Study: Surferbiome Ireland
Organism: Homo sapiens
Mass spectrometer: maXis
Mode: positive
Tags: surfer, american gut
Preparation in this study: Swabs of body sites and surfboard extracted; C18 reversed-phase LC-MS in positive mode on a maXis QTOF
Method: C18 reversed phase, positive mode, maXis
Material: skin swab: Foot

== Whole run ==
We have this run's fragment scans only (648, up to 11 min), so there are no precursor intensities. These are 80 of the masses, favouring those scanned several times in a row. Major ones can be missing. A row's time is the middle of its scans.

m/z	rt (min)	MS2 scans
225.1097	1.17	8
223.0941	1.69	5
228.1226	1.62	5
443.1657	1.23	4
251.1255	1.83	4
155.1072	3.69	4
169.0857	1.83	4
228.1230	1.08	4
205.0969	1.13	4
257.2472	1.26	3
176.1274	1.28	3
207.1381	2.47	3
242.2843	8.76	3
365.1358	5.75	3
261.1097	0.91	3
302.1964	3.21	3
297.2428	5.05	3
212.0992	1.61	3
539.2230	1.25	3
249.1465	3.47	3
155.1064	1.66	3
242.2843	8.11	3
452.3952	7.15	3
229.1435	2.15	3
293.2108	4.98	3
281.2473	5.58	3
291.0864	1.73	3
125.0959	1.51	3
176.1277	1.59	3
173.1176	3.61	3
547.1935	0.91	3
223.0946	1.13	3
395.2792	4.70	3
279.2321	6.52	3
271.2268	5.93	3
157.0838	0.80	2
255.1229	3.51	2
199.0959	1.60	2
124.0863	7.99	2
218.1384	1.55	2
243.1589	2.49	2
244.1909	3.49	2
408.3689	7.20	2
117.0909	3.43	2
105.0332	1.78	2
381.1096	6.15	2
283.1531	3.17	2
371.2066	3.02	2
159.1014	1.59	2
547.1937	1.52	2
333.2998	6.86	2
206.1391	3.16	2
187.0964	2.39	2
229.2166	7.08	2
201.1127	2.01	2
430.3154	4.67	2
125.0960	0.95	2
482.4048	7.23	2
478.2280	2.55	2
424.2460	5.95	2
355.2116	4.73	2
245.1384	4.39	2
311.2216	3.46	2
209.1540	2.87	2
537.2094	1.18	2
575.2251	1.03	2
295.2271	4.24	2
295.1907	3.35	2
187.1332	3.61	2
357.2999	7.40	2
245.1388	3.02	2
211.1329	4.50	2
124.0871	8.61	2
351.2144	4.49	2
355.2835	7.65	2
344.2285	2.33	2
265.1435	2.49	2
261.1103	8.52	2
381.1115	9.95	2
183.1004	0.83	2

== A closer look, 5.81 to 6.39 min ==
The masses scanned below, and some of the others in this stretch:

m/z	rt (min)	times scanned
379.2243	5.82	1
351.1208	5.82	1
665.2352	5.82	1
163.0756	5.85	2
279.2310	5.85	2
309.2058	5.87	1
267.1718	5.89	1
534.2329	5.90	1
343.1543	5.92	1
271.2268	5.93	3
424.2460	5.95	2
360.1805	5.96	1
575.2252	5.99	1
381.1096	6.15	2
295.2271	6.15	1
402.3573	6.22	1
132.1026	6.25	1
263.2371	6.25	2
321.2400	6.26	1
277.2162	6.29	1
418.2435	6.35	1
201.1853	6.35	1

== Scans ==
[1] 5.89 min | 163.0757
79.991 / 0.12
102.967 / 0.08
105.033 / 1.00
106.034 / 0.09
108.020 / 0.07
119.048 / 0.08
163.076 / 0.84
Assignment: Ion C10H11O2+, likely [M+H]+ of C10H10O2; structure open.
Candidates for C10H10O2 [M+H]+, with the chance of each:
- 0.22 1-(7-methoxycyclohepta-1,3,4,6-tetraen-1-yl)ethanone, COC1=CC=C=CC=C1C(C)=O
- 0.16 3-methyl-2,4-benzodioxepine, CC1OC=c2ccccc2=CO1
- 0.09 Allyl benzoate, C=CCOC(=O)c1ccccc1
- 0.07 Benzoylacetone, CC(=O)CC(=O)c1ccccc1
- 0.46 other
Peak assignments:
- 105.033 C7H5O+ loss of C3H6O
- 163.076 C10H11O2+ precursor

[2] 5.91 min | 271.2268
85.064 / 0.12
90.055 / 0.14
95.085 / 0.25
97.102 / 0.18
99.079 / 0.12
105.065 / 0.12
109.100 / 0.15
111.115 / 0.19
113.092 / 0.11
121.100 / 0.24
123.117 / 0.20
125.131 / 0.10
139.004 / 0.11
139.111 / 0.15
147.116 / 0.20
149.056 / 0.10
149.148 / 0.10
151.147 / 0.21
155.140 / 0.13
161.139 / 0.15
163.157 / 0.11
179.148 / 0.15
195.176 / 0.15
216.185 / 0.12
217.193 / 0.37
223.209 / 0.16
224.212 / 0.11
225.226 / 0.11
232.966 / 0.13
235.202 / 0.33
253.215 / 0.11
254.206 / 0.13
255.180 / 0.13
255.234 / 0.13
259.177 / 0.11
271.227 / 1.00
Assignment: The ion is C16H31O3+.

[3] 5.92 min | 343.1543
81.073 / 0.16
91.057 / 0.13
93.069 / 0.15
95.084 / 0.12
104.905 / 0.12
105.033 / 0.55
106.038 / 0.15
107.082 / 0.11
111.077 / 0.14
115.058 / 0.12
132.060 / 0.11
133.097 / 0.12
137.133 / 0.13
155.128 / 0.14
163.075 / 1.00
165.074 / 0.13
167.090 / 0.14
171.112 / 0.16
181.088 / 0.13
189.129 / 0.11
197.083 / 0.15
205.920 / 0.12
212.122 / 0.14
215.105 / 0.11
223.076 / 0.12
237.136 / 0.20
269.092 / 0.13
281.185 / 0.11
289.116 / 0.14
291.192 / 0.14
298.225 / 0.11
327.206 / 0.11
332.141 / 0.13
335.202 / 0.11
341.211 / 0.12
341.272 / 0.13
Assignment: Ion C20H23O5+, likely [M+H]+ of C20H22O5; structure open. Much of the strong signal is not assigned to this ion.

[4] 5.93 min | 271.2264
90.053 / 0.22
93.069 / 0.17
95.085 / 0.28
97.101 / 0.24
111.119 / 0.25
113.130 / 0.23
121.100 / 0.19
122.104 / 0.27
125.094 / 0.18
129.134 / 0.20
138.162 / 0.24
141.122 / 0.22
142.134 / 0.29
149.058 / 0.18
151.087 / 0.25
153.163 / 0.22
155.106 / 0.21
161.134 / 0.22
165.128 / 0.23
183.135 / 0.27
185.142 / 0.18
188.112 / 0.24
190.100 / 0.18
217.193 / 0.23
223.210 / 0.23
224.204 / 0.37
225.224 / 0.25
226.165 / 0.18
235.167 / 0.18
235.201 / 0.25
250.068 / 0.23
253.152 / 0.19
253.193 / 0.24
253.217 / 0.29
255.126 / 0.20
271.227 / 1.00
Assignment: Best ion formula, uncertain: C16H31O3+. Much of the strong signal is not assigned to this ion.

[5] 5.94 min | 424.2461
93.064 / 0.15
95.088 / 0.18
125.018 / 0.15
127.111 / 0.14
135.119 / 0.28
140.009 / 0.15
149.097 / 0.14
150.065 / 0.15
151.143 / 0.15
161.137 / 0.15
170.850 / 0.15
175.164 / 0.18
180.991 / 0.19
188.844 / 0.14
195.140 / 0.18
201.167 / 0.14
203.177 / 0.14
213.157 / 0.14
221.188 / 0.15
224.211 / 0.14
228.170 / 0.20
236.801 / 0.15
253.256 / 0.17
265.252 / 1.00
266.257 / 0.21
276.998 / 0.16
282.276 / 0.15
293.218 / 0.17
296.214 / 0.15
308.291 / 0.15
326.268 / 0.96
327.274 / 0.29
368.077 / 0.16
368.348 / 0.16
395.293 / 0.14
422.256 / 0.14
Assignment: Ion C19H39NO7P+, likely [M+H]+ of C19H38NO7P; structure open.

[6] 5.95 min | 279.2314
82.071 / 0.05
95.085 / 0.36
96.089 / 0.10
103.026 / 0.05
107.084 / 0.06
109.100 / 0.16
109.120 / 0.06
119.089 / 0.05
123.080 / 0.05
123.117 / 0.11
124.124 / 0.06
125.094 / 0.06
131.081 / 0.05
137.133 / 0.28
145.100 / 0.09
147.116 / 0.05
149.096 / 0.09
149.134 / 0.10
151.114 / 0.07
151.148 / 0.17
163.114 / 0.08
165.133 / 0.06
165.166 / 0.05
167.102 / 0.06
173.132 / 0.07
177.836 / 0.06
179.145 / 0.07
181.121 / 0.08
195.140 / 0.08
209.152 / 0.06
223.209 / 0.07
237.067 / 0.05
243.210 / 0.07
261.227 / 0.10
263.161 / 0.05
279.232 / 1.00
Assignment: The ion is C18H31O2+. This scan alone may not settle the call.

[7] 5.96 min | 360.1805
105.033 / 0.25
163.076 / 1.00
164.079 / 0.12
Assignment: [M+NH4]+ of C20H22O5; best candidate, uncertain: Di(propylene glycol) dibenzoate, CC(COCC(C)OC(=O)c1ccccc1)OC(=O)c1ccccc1. Likely class: Benzene and substituted derivatives.
Candidates for C20H22O5 [M+NH4]+, with the chance of each:
- 0.63 Di(propylene glycol) dibenzoate, CC(COCC(C)OC(=O)c1ccccc1)OC(=O)c1ccccc1
- 0.14 2-(2-benzoyloxypropoxy)propyl benzoate, CC(COC(=O)c1ccccc1)OCC(C)OC(=O)c1ccccc1
- 0.06 2-(1-benzoyloxypropan-2-yloxy)propyl benzoate, CC(COC(=O)c1ccccc1)OC(C)COC(=O)c1ccccc1
- 0.04 3-(3-benzoyloxypropoxy)propyl benzoate, O=C(OCCCOCCCOC(=O)c1ccccc1)c1ccccc1
- 0.13 other
Peak assignments:
- 105.033 C7H5O+
- 163.076 C10H11O2+ loss of C10H15NO3

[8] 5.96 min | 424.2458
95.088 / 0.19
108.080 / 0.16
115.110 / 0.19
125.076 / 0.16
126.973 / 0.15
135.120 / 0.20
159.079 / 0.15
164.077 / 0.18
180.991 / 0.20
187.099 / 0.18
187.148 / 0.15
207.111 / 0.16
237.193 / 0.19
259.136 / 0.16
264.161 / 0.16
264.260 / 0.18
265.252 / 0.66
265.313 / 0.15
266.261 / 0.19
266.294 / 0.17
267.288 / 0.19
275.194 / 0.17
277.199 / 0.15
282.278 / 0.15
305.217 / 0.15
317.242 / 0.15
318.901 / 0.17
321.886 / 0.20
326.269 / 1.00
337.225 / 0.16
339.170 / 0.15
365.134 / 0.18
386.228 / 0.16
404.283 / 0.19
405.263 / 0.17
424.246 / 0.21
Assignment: Ion C19H39NO7P+, likely [M+H]+ of C19H38NO7P; structure open.

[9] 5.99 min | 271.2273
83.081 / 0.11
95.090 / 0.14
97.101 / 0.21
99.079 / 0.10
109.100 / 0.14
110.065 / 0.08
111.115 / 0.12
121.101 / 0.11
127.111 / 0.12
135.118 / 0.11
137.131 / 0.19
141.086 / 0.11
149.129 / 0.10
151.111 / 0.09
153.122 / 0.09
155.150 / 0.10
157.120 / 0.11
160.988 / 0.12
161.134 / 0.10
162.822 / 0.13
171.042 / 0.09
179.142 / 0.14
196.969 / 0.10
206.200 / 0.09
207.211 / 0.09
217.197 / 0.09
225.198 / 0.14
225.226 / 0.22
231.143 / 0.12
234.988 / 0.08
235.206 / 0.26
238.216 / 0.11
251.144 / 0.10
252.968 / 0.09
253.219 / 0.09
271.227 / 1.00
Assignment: The ion is C16H31O3+.

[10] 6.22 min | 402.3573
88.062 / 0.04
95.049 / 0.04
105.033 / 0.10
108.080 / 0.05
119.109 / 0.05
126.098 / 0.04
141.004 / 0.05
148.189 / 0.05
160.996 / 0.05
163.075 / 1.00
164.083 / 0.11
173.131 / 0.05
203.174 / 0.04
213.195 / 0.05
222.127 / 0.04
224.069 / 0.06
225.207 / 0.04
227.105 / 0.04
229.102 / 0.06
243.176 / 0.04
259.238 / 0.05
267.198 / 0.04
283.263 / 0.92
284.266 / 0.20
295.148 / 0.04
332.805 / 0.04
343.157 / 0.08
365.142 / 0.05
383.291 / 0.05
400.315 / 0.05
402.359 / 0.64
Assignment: Formula candidates: C23H48NO4+, score 0.53. Under C23H48NO4+: fragments: 283.263 C18H35O2+, 105.033 C7H5O+, 95.049 C6H7O+.

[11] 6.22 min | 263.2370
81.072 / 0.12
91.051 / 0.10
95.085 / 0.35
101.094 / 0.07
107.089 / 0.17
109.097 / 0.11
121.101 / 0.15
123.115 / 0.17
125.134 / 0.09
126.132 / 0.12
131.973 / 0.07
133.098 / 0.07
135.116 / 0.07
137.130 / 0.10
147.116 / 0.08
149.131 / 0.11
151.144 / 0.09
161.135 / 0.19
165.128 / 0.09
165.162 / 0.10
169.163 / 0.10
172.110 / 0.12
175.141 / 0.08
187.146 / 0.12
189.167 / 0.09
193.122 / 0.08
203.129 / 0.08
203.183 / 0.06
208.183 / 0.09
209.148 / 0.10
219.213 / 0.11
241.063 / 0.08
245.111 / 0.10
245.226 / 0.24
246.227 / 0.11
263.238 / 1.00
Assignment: The ion is C18H31O+.

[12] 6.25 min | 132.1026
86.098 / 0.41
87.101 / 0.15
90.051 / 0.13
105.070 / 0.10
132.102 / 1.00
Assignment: The ion is C6H14NO2+. This scan alone may not settle the call.

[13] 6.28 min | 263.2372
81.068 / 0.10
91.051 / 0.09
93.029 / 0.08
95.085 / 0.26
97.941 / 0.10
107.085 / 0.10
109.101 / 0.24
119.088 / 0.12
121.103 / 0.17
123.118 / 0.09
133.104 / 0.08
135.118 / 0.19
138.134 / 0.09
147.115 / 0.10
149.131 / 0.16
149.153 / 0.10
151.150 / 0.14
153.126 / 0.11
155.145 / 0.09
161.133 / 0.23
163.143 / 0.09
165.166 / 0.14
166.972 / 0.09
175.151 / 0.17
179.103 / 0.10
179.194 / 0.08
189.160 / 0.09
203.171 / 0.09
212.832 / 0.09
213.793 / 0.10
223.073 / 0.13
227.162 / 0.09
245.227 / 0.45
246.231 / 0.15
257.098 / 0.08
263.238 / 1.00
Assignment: The ion is C18H31O+.

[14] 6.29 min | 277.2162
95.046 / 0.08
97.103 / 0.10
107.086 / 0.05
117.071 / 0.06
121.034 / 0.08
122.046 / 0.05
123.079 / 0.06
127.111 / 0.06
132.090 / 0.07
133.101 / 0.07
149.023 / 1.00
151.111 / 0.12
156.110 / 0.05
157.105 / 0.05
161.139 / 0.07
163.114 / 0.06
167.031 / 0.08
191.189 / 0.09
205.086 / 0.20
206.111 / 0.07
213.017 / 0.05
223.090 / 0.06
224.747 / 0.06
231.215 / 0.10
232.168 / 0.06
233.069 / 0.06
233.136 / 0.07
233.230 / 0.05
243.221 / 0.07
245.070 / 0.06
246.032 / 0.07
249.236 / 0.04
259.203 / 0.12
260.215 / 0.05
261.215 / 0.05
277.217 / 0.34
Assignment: Best ion formula, uncertain: C18H29O2+. Much of the strong signal is not assigned to this ion.

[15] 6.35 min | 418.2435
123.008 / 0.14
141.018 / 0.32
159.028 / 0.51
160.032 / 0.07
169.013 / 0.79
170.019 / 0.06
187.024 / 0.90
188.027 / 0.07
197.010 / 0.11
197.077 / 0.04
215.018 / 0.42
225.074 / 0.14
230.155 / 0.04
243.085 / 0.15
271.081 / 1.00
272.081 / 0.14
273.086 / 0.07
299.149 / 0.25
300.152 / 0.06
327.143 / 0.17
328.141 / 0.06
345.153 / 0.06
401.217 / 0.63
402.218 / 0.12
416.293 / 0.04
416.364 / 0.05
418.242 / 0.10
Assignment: Ion C20H36NO8+, likely [M+NH4]+ of C20H32O8; structure open. Likely class: Carboxylic acids and derivatives.
Peak assignments:
- 141.018 C6H5O4+
- 159.028 C6H7O5+
- 169.013 C7H5O5+
- 187.024 C7H7O6+
- 215.018 C8H7O7+
- 243.085 C11H15O6+ loss of C9H21NO2
- 299.149 C15H23O6+ loss of C5H13NO2
- 345.153 C16H25O8+ loss of C4H11N
- 401.217 C20H33O8+ loss of NH3
- 418.242 C20H36NO8+ precursor

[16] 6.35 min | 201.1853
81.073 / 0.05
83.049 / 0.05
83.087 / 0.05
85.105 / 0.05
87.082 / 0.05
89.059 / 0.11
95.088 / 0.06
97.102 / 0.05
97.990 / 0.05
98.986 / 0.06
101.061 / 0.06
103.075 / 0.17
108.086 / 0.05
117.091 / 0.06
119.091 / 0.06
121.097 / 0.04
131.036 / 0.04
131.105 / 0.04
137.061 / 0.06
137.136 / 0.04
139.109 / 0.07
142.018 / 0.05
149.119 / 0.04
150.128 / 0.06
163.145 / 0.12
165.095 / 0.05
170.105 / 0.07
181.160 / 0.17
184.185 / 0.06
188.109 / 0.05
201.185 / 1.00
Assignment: Ion C12H25O2+, likely [M+H]+ of C12H24O2; structure open.

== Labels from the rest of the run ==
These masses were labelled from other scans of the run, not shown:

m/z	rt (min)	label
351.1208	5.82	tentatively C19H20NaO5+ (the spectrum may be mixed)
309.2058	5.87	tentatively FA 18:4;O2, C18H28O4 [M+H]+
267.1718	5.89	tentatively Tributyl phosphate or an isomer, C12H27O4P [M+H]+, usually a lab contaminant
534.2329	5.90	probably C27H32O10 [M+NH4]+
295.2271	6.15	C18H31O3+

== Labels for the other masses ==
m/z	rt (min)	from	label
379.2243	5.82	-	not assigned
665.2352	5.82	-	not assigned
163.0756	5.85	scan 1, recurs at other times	probably C10H10O2 [M+H]+ (perhaps background, or a peak's tail)
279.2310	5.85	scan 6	probably C18H31O2+
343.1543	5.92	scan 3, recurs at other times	probably C20H22O5 [M+H]+ (the spectrum may be mixed) (perhaps background, or a peak's tail)
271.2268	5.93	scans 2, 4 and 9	probably C16H31O3+
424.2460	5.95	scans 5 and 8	probably C19H38NO7P [M+H]+
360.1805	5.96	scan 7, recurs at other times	tentatively Di(propylene glycol) dibenzoate, C20H22O5 [M+NH4]+, usually a lab contaminant (perhaps background, or a peak's tail)
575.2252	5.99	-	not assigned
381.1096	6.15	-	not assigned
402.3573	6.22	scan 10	not assigned
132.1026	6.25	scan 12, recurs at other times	probably C6H14NO2+ (perhaps background, or a peak's tail)
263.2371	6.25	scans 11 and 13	probably C18H31O+
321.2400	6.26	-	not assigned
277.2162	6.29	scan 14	tentatively C18H29O2+ (the spectrum may be mixed)
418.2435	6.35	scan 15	probably C20H32O8 [M+NH4]+
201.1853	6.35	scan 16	probably C12H24O2 [M+H]+